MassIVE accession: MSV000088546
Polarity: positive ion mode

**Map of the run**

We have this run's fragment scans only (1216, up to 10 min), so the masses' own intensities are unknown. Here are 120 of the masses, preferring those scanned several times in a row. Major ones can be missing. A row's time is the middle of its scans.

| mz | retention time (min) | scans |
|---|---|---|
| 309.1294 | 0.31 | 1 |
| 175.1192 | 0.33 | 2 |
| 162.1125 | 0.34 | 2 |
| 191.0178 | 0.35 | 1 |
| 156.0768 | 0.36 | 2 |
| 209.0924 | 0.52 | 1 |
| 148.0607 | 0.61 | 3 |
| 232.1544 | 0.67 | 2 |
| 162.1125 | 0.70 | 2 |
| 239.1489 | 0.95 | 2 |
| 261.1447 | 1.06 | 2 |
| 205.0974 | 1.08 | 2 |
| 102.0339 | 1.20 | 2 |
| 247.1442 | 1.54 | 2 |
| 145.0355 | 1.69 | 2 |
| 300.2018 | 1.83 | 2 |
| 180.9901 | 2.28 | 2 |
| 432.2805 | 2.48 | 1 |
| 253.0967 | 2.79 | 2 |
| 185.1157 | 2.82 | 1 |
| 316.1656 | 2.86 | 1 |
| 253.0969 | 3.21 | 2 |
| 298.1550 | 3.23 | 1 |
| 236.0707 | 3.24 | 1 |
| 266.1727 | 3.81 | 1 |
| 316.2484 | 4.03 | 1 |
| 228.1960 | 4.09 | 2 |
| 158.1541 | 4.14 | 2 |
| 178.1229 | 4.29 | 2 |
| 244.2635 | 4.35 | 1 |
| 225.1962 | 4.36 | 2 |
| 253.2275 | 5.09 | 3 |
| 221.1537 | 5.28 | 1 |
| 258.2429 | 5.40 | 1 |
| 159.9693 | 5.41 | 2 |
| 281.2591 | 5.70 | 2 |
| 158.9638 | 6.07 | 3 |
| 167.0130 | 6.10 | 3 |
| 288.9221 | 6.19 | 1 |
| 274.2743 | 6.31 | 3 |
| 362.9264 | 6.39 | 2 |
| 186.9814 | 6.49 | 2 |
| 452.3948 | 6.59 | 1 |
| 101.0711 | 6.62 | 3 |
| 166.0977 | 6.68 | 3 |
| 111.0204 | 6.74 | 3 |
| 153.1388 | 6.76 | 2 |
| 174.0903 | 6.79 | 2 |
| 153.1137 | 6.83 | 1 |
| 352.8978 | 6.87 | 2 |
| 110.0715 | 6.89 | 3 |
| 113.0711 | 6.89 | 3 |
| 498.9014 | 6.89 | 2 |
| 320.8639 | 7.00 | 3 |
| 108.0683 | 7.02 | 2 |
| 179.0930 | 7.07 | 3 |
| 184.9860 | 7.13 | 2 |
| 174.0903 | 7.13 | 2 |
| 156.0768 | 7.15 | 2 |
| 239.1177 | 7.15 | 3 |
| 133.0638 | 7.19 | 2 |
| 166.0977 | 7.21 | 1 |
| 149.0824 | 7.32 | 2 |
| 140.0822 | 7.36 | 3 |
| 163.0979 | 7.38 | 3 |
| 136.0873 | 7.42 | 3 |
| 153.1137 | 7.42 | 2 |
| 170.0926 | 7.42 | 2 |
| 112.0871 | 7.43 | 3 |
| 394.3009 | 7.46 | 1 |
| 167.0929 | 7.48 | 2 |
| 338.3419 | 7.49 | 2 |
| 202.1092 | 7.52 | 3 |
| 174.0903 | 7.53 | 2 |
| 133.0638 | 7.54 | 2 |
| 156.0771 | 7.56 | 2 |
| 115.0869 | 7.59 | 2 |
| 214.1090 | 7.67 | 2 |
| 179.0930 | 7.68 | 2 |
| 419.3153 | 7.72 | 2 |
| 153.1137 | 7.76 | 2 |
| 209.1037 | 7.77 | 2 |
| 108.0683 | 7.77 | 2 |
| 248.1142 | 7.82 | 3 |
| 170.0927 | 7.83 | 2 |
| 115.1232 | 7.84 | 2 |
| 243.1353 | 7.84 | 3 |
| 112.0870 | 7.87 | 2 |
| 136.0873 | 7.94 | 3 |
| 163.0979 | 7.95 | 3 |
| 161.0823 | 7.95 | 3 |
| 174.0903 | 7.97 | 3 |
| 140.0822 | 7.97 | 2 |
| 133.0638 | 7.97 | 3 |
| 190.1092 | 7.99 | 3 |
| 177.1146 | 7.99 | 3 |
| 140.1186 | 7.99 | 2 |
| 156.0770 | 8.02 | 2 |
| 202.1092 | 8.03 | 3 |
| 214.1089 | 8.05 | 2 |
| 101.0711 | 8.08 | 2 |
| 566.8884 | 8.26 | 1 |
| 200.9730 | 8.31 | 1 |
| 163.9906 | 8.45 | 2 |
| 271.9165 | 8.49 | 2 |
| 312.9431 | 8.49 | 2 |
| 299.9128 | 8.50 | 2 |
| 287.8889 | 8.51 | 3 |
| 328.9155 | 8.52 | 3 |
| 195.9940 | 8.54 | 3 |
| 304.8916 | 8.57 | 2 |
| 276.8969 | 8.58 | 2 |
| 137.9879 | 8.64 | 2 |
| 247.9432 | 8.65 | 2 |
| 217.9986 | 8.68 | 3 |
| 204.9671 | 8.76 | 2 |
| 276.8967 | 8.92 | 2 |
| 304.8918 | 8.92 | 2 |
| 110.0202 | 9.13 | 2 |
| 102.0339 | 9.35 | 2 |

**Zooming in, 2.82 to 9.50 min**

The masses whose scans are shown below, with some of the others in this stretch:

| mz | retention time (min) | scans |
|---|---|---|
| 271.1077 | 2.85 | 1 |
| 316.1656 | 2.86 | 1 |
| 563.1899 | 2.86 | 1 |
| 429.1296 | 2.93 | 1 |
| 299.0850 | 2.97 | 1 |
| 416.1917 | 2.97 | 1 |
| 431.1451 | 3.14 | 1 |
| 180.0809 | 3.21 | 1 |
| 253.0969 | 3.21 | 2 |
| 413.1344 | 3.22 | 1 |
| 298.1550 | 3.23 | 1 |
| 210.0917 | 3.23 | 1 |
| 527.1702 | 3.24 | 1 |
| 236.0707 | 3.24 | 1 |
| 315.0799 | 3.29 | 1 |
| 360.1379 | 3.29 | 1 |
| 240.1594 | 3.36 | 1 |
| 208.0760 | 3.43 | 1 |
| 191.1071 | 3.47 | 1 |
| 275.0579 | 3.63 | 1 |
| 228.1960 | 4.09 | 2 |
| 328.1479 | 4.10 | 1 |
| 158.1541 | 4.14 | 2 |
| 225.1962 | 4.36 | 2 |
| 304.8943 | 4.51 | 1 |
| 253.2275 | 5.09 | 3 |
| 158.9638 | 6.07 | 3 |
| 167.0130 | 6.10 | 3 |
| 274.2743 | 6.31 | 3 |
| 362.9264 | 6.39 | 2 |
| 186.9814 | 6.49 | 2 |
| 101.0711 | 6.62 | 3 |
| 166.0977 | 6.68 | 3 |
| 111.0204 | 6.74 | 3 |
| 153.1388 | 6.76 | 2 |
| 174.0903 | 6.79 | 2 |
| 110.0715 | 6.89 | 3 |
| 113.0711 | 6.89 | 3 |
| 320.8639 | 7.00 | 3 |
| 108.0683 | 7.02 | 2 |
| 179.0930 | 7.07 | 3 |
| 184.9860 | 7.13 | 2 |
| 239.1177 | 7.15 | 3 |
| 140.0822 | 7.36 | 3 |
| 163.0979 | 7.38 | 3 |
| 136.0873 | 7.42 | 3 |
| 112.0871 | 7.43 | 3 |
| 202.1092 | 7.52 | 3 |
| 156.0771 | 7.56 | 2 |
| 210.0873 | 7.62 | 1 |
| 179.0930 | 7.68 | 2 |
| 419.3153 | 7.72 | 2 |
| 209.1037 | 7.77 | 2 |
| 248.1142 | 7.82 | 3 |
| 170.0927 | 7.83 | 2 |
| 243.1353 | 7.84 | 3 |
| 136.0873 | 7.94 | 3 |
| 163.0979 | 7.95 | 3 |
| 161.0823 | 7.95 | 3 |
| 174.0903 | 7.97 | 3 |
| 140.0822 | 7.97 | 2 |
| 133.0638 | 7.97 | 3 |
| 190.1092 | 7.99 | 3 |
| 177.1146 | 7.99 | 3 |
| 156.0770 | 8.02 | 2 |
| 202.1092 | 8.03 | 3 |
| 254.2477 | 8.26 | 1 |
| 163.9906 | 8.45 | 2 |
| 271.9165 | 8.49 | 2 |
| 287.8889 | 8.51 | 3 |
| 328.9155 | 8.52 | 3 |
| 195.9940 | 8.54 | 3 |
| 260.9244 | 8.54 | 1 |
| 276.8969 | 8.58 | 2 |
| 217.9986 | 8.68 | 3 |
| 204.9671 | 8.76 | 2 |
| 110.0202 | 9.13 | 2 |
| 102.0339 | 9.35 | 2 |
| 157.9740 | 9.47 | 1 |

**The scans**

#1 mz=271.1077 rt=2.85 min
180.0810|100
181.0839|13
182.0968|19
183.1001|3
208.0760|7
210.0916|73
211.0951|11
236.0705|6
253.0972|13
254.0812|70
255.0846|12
Neutral formula C15H14N2O3 ([M+H]+); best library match 10,11-Dihydro-10,11-dihydroxycarbamazepine, SMILES NC(=O)N1c2ccccc2C(O)C(O)c2ccccc21. Regioisomers cannot be ruled out by MS2.
Annotated peaks:
  254.0812 C15H12NO3+ loss of NH3
  253.0972 C15H13N2O2+ loss of H2O
  236.0705 C15H10NO2+ loss of H2O + NH3
  210.0916 C14H12NO+ loss of CH3NO2
  208.0760 C14H10NO+ loss of CH5NO2
  182.0968 C13H12N+ loss of C2H3NO3
  180.0810 C13H10N+ loss of C2H5NO3

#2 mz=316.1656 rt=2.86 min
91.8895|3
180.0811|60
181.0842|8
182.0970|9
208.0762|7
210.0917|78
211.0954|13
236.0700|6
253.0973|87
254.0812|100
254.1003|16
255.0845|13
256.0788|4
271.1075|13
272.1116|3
Ion formula probably C17H22N3O3+. This ion alone may not settle the call.
Annotated peaks:
  271.1075 C15H15N2O3+ loss of C2H7N
  253.0973 C15H13N2O2+
  210.0917 C14H12NO+ loss of C3H10N2O2
  208.0762 C14H10NO+
  182.0970 C13H12N+ loss of C4H10N2O3
  180.0811 C13H10N+ loss of C4H12N2O3

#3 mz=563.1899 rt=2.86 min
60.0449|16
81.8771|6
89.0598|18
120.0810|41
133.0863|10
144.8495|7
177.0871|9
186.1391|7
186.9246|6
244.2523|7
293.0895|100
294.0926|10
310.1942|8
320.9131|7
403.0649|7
Appears at about the same time as scan 1, and together they fit one molecule, C15H14N2O3, as [M+H]+ there and [2M+Na]+ here. Likely 10,11-Dihydro-10,11-dihydroxycarbamazepine, NC(=O)N1c2ccccc2C(O)C(O)c2ccccc21 (C15H14N2O3, [2M+Na]+). Class: Benzazepines. This ion alone may not settle the call.
Annotated peaks:
  403.0649 C18H12N4NaO6+ loss of C12H16
  293.0895 C15H14N2NaO3+
  177.0871 C6H13N2O4+
  120.0810 C8H10N+
  60.0449 C2H6NO+

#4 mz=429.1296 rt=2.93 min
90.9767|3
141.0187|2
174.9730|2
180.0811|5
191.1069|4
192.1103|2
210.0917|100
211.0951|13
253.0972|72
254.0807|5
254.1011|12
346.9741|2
Likely formula C21H20N2O8 ([M+H]+, ion C21H21N2O8+). Class: Benzazepines.
Annotated peaks:
  254.0807 C15H12NO3+ loss of C6H9NO5
  253.0972 C15H13N2O2+ loss of C6H8O6
  210.0917 C14H12NO+
  180.0811 C13H10N+
Possible structures for C21H20N2O8 [M+H]+ (probability):
  O=C(O)C1OC(NC(=O)N2c3ccccc3C3OC3c3ccccc32)C(O)C(O)C1O, p=0.41
  O=C1Cc2ccccc2N(C(=O)NC2OC(C(=O)O)C(O)C(O)C2O)c2ccccc21, p=0.12
  NC(=O)N1c2ccccc2C=C(OC2OC(C(=O)O)C(O)C(O)C2O)c2ccccc21, p=0.09
  none of these, p=0.38

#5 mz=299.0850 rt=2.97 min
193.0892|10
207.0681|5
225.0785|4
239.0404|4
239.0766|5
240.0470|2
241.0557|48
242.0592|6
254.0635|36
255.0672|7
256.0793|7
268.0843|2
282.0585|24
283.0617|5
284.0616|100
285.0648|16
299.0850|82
Tentatively 2-methylsulfinylbenzo[b][1]benzazepine-11-carboxamide, CS(=O)c1ccc2c(c1)N(C(N)=O)c1ccccc1C=C2 or a related isomer (C16H14N2O2S, [M+H]+). Class: Benzazepines.
Annotated peaks:
  299.0850 precursor
  284.0616 C15H12N2O2S+•
  282.0585 C16H12NO2S+ loss of NH3
  256.0793 C15H14NOS+ loss of HNCO
  254.0635 C15H12NOS+ loss of CH3NO
  241.0557 C14H11NOS+•
  193.0892 C14H11N+•
Possible structures for C16H14N2O2S [M+H]+ (probability):
  2-methylsulfinylbenzo[b][1]benzazepine-11-carboxamide, CS(=O)c1ccc2c(c1)N(C(N)=O)c1ccccc1C=C2, p=0.41
  3-methylsulfinylbenzo[b][1]benzazepine-11-carboxamide, CS(=O)c1ccc2c(c1)C=Cc1ccccc1N2C(N)=O, p=0.09
  none of these, p=0.50

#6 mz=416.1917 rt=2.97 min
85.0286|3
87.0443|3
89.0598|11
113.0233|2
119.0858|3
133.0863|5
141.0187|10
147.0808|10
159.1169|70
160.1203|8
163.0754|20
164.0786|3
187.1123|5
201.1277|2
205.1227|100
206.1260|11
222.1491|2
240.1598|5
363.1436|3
Likely formula C19H26O9 ([M+NH4]+, ion C19H30NO9+).
Annotated peaks:
  240.1598 C13H22NO3+ loss of C6H8O6
  205.1227 C13H17O2+
  187.1123 C13H15O+
  163.0754 C10H11O2+
  159.1169 C12H15+
  147.0808 C10H11O+
  141.0187 C6H5O4+
  133.0863 C6H13O3+
  89.0598 C4H9O2+

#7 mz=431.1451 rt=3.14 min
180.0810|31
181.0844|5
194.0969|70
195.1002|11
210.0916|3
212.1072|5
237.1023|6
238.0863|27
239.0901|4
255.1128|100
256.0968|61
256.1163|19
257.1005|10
[M+H]+ of C21H22N2O8; probably NC(=O)N1c2ccccc2CC(OC2OC(C(=O)O)C(O)C(O)C2O)c2ccccc21 or a near isomer.
Annotated peaks:
  256.0968 C15H14NO3+ loss of C6H9NO5
  255.1128 C15H15N2O2+ loss of C6H8O6
  238.0863 C15H12NO2+ loss of C6H11NO6
  237.1023 C15H13N2O+ loss of C6H10O7
  212.1072 C14H14NO+
  194.0969 C14H12N+
  180.0810 C13H10N+

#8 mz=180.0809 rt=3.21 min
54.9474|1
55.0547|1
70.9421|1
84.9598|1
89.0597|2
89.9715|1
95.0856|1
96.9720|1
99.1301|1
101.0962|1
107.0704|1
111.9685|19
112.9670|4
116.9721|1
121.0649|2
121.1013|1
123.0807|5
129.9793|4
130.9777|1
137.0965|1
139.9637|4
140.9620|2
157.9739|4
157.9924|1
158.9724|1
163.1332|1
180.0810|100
Composition C13H10N+; not identified further. Possibly formed in the source.

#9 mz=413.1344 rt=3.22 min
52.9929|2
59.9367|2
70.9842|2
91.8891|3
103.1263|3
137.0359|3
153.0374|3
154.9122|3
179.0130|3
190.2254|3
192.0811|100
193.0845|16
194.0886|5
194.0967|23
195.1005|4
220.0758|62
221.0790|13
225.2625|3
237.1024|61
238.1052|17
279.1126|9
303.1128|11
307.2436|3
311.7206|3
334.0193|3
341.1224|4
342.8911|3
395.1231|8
[M+H]+ of C21H20N2O7; best candidate, uncertain: carbamazepine N-glucuronide, O=C(O)C1OC(NC(=O)N2c3ccccc3C=Cc3ccccc32)C(O)C(O)C1O. Class: Benzazepines.
Annotated peaks:
  395.1231 C21H19N2O6+ loss of H2O
  303.1128 C19H15N2O2+ loss of C2H6O5
  279.1126 C17H15N2O2+ loss of C4H6O5
  237.1024 C15H13N2O+ loss of C6H8O6
  220.0758 C15H10NO+ loss of C6H11NO6
  194.0967 C14H12N+
  192.0811 C14H10N+
Possible structures for C21H20N2O7 [M+H]+ (probability):
  carbamazepine N-glucuronide, O=C(O)C1OC(NC(=O)N2c3ccccc3C=Cc3ccccc32)C(O)C(O)C1O, p=0.53
  O=C(O)C1OC(O)C(NC(=O)N2c3ccccc3C=Cc3ccccc32)C(O)C1O (in silico), p=0.03
  none of these, p=0.44

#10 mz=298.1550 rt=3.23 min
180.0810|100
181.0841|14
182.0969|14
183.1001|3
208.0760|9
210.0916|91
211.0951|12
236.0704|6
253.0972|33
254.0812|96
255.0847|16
Ion formula probably C17H20N3O2+.
Annotated peaks:
  253.0972 C15H13N2O2+ loss of C2H7N
  210.0916 C14H12NO+ loss of C3H8N2O
  208.0760 C14H10NO+ loss of C3H10N2O
  182.0969 C13H12N+ loss of C4H8N2O2
  180.0810 C13H10N+ loss of C4H10N2O2

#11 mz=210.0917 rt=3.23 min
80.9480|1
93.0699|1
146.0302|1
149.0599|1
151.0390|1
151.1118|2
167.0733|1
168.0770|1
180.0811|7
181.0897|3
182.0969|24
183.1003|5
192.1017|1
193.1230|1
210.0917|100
Likely formula C14H11NO ([M+H]+, ion C14H12NO+).
Annotated peaks:
  210.0917 precursor
  182.0969 C13H12N+ loss of CO
  181.0897 C13H11N+•
  180.0811 C13H10N+ loss of CH2O
Possible structures for C14H11NO [M+H]+ (probability):
  9,10-dihydroacridine-9-carbaldehyde, O=CC1c2ccccc2Nc2ccccc21, p=0.13
  6,11-dihydrobenzo[b][1]benzazepin-5-one, O=C1Cc2ccccc2Nc2ccccc21, p=0.03
  none of these, p=0.84

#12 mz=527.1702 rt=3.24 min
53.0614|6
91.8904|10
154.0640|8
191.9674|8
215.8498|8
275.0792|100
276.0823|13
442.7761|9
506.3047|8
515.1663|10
[2M+Na]+ of C15H12N2O2; best candidate, uncertain: Oxcarbazepine, NC(=O)N1c2ccccc2CC(=O)c2ccccc21. This ion alone may not settle the call.
Annotated peaks:
  275.0792 C15H12N2NaO2+

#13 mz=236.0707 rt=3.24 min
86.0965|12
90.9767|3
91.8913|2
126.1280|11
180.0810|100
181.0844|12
Comes out with scan 12, and together they fit one molecule, C15H12N2O2, as [2M+Na]+ there and [M+H-NH3]+ here. So this ion is probably C15H10NO2+.
Annotated peaks:
  180.0810 C13H10N+ loss of C2O2

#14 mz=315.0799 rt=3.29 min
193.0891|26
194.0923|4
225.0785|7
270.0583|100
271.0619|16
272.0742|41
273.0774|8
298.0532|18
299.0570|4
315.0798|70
Likely formula C16H14N2O3S ([M+H]+, ion C16H15N2O3S+).
Annotated peaks:
  315.0798 precursor
  298.0532 C16H12NO3S+ loss of NH3
  272.0742 C15H14NO2S+ loss of HNCO
  270.0583 C15H12NO2S+ loss of CH3NO
  193.0891 C14H11N+•

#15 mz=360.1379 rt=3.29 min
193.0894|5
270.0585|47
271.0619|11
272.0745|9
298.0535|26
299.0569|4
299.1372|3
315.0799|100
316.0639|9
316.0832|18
Precursor loses C2H7N to 315.0799. Candidate ion formulas, none certain: C18H22N3O3S+, score 0.56. The first would be C18H21N3O3S as [M+H]+. Assuming C18H22N3O3S+: fragment formulas: 315.0799 C16H15N2O3S+, 272.0745 C15H14NO2S+, 270.0585 C15H12NO2S+, 193.0894 C8H17O3S+.

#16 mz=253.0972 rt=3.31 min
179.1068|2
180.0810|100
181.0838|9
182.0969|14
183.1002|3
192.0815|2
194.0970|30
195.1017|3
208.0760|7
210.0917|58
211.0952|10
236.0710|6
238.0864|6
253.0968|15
Appears at about the same time as scan 12, and the two masses fit one molecule, C15H12N2O2, as [2M+Na]+ there and [M+H]+ here. [M+H]+ of C15H12N2O2; best candidate, uncertain: Oxcarbazepine, NC(=O)N1c2ccccc2CC(=O)c2ccccc21. Class: Benzazepines.
Annotated peaks:
  253.0968 precursor
  236.0710 C15H10NO2+ loss of NH3
  210.0917 C14H12NO+ loss of HNCO
  208.0760 C14H10NO+ loss of CH3NO
  194.0970 C14H12N+ loss of CHNO2
  182.0969 C13H12N+ loss of C2HNO2
  180.0810 C13H10N+ loss of C2H3NO2
Possible structures for C15H12N2O2 [M+H]+ (probability):
  Oxcarbazepine, NC(=O)N1c2ccccc2CC(=O)c2ccccc21, p=0.59
  Carbamazepine-10,11-epoxide, NC(=O)N1c2ccccc2C2OC2c2ccccc21, p=0.19
  none of these, p=0.22

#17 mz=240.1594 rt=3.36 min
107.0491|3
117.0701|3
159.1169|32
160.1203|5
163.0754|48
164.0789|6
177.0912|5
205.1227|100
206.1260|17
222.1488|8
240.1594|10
Composition C13H22NO3+; not identified further. Class: Phenylpropanoic acids.
Annotated peaks:
  240.1594 precursor
  222.1488 C13H20NO2+ loss of H2O
  205.1227 C13H17O2+ loss of H2O + NH3
  177.0912 C11H13O2+
  163.0754 C10H11O2+
  159.1169 C12H15+

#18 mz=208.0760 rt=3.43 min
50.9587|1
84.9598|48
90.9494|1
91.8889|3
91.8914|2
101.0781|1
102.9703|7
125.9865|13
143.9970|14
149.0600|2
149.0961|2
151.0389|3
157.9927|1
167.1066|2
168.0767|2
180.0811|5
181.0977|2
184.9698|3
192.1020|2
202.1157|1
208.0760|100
Likely calcium adduct ion: CaC8H17O2Na+.

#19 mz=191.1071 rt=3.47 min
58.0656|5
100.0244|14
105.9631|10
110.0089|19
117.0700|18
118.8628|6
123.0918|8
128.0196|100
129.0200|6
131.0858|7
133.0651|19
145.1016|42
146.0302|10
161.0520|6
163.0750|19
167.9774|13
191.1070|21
Composition C12H15O2+; not identified further. A better scan would help confirm this. Some main peaks are unassigned, so the spectrum may be mixed.

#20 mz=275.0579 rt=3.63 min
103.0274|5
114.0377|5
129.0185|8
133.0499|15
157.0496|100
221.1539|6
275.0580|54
Small ions: 157.0496 C7H9O4+, 133.0499 C5H9O4+, 129.0185 C5H5O4+.

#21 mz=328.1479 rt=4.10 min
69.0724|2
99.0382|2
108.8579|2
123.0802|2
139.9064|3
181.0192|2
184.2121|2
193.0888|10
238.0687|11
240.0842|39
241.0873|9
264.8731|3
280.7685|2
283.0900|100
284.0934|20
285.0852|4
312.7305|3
Likely formula C18H21N3OS ([M+H]+, ion C18H22N3OS+).
Annotated peaks:
  283.0900 C16H15N2OS+ loss of C2H7N
  240.0842 C15H14NS+ loss of C3H8N2O
  238.0687 C15H12NS+ loss of C3H10N2O

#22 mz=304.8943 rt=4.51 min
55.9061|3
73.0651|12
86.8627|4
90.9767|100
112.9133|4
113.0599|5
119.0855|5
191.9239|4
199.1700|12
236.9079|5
Likely inorganic or metal-containing ion.

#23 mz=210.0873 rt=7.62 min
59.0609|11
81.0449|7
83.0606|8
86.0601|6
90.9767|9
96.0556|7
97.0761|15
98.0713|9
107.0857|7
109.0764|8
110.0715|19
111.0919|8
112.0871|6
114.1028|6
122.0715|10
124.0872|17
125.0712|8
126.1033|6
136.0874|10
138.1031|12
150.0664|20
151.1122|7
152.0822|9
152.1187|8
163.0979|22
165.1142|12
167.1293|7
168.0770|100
Ion formula probably C9H12N3O3+.
Annotated peaks:
  168.0770 C7H10N3O2+ loss of C2H2O
  152.0822 C7H10N3O+ loss of C2H2O2
  150.0664 C7H8N3O+ loss of C2H4O2
  138.1031 C7H12N3+ loss of C2O3
  136.0874 C7H10N3+ loss of C2H2O3
  126.1033 C6H12N3+ loss of C3O3
  125.0712 C6H9N2O+ loss of C3H3NO2
  124.0872 C6H10N3+ loss of C3H2O3
  122.0715 C6H8N3+ loss of C3H4O3
  112.0871 C5H10N3+ loss of C4H2O3
  111.0919 C6H11N2+ loss of C3HNO3
  110.0715 C5H8N3+ loss of C4H4O3
  109.0764 C6H9N2+ loss of C3H3NO3
  107.0857 C8H11+ loss of CHN3O3
  98.0713 C4H8N3+ loss of C5H4O3
  97.0761 C5H9N2+ loss of C4H3NO3
  96.0556 C4H6N3+ loss of C5H6O3
  86.0601 C4H8NO+ loss of C5H4N2O2
  83.0606 C4H7N2+ loss of C5H5NO3
  81.0449 C4H5N2+ loss of C5H7NO3
  59.0609 C2H7N2+ loss of C7H5NO3

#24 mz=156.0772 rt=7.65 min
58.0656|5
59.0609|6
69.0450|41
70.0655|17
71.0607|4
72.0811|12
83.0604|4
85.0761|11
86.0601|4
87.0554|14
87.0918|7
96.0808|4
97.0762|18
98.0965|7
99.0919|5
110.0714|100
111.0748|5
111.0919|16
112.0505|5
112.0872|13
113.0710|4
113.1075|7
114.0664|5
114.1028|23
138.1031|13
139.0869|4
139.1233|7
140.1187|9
[M+H]+ of C6H9N3O2; best candidate, uncertain: histidine, NC(Cc1c[nH]cn1)C(=O)O.
Annotated peaks:
  114.0664 C4H8N3O+ loss of C2H2O
  112.0872 C5H10N3+ loss of CO2
  112.0505 C4H6N3O+ loss of C2H4O
  110.0714 C5H8N3+ loss of CH2O2
  97.0762 C5H9N2+ loss of CHNO2
  87.0554 C3H7N2O+ loss of C3H3NO
  86.0601 C4H8NO+ loss of C2H2N2O
  85.0761 C4H9N2+ loss of C2HNO2
  83.0604 C4H7N2+ loss of C2H3NO2
  72.0811 C4H10N+ loss of C2N2O2
  71.0607 C3H7N2+ loss of C3H3NO2
  70.0655 C4H8N+ loss of C2H2N2O2
  69.0450 C3H5N2+ loss of C3H5NO2
  59.0609 C2H7N2+ loss of C4H3NO2
  58.0656 C3H8N+ loss of C3H2N2O2
Possible structures for C6H9N3O2 [M+H]+ (probability):
  histidine, NC(Cc1c[nH]cn1)C(=O)O, p=0.63
  none of these, p=0.37

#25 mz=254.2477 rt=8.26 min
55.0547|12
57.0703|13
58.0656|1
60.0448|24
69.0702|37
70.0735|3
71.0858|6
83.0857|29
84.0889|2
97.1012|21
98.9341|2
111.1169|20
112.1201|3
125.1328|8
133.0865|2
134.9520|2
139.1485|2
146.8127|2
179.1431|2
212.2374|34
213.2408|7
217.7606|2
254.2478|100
Likely formula C16H31NO ([M+H]+, ion C16H32NO+).
Annotated peaks:
  254.2478 precursor
  212.2374 C14H30N+ loss of C2H2O
  139.1485 C10H19+ loss of C6H13NO
  125.1328 C9H17+ loss of C7H15NO
  111.1169 C8H15+ loss of C8H17NO
  97.1012 C7H13+ loss of C9H19NO
  83.0857 C6H11+ loss of C10H21NO
  71.0858 C5H11+ loss of C11H21NO
  69.0702 C5H9+ loss of C11H23NO
  60.0448 C2H6NO+ loss of C14H26
  57.0703 C4H9+ loss of C12H23NO
  55.0547 C4H7+ loss of C12H25NO

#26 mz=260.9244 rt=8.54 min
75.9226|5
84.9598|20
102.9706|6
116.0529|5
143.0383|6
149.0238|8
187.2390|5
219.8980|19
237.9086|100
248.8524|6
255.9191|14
Likely inorganic or metal-containing ion.

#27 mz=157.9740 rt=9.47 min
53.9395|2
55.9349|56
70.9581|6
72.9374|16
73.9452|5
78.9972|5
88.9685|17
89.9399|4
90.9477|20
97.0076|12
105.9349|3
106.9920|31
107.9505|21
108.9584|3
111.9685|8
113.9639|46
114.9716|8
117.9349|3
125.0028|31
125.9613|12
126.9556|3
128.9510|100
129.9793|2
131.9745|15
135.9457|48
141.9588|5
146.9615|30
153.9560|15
Likely inorganic or metal-containing ion.

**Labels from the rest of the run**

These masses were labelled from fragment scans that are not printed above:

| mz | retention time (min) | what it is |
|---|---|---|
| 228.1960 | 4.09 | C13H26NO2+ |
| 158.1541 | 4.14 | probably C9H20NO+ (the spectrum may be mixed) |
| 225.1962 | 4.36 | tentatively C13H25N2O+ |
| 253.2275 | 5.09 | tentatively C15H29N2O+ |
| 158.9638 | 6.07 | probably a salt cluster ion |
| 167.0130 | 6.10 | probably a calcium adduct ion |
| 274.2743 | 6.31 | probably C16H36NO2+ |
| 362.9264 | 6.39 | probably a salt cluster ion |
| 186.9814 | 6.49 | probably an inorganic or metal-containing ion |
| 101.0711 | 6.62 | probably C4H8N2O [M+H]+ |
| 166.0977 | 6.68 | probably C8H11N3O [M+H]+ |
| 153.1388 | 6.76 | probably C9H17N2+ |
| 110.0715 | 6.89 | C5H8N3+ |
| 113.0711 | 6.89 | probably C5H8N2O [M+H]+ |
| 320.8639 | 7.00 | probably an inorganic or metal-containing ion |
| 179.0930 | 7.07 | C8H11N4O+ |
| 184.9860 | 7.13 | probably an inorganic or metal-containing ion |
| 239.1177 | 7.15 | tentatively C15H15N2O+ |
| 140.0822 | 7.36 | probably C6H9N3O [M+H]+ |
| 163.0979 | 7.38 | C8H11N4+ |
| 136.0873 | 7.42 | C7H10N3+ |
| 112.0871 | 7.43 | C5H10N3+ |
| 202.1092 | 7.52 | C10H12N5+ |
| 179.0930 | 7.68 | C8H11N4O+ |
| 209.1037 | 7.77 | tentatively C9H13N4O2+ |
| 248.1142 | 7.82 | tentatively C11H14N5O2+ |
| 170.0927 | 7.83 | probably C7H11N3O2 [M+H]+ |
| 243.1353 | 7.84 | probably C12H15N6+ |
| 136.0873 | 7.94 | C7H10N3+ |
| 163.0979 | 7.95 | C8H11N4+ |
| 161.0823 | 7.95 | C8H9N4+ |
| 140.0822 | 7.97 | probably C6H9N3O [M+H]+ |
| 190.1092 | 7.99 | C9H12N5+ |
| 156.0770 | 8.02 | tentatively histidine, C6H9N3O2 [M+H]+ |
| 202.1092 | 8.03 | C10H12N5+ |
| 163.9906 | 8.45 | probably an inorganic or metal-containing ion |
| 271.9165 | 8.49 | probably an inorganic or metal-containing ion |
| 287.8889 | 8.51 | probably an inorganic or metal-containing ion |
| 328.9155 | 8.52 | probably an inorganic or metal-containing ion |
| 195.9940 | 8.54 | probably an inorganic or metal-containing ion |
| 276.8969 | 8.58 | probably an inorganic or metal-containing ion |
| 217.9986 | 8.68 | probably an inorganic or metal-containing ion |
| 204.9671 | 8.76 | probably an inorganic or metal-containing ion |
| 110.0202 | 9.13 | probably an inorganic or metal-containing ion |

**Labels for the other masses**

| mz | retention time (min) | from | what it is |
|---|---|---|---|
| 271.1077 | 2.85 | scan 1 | putatively 10,11-Dihydro-10,11-dihydroxycarbamazepine, C15H14N2O3 [M+H]+ |
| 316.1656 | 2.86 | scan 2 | tentatively C17H22N3O3+ |
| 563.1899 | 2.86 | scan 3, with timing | probably [2M+Na]+ of the molecule that gives 271.1077 (putatively 10,11-Dihydro-10,11-dihydroxycarbamazepine) |
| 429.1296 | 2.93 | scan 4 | probably C21H20N2O8 [M+H]+ |
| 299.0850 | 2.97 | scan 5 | tentatively 2-methylsulfinylbenzo[b][1]benzazepine-11-carboxamide or an isomer, C16H14N2O2S [M+H]+ |
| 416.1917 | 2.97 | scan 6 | probably C19H26O9 [M+NH4]+ |
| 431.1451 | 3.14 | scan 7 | likely NC(=O)N1c2ccccc2CC(OC2OC(C(=O)O)C(O)C(O)C2O)c2ccccc21 or an isomer, C21H22N2O8 [M+H]+ |
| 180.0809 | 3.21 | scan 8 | probably C13H10N+ |
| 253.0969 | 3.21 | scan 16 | tentatively Oxcarbazepine, C15H12N2O2 [M+H]+ |
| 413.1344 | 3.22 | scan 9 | tentatively carbamazepine N-glucuronide, C21H20N2O7 [M+H]+ |
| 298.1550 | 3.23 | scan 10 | tentatively C17H20N3O2+ |
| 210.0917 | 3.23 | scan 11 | probably C14H11NO [M+H]+ |
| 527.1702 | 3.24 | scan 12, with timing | probably [2M+Na]+ of the molecule that gives 253.0969 (tentatively Oxcarbazepine) |
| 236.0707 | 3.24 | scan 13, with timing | probably [M+H-NH3]+ of the molecule that gives 253.0969 (tentatively Oxcarbazepine) |
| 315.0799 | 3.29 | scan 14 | probably C16H14N2O3S [M+H]+ |
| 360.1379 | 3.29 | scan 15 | not assigned |
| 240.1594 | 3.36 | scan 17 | C13H22NO3+ |
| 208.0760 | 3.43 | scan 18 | probably a calcium adduct ion |
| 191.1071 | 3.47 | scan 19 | probably C12H15O2+ (the spectrum may be mixed) |
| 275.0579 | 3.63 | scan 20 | not assigned |
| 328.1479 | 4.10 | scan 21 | probably C18H21N3OS [M+H]+ |
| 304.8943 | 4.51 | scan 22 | probably an inorganic or metal-containing ion |
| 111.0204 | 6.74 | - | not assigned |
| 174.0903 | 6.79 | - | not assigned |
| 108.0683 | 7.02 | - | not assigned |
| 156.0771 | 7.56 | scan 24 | tentatively histidine, C6H9N3O2 [M+H]+ |
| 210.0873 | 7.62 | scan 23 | tentatively C9H12N3O3+ |
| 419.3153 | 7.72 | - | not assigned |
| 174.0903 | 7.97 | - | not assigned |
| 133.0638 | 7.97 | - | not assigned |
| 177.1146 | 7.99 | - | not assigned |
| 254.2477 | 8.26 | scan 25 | probably C16H31NO [M+H]+ |
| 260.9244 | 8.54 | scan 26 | probably an inorganic or metal-containing ion |
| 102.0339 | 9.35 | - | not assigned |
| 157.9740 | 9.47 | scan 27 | probably an inorganic or metal-containing ion |

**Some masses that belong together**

- At 2.85 min, 2 masses probably come from one molecule, putatively 10,11-Dihydro-10,11-dihydroxycarbamazepine (C15H14N2O3): 271.1077 [M+H]+ and 563.1899 [2M+Na]+.
- At 3.21 min, 3 masses probably come from one molecule, tentatively Oxcarbazepine (C15H12N2O2): 253.0969 [M+H]+, 527.1702 [2M+Na]+ and 236.0707 [M+H-NH3]+.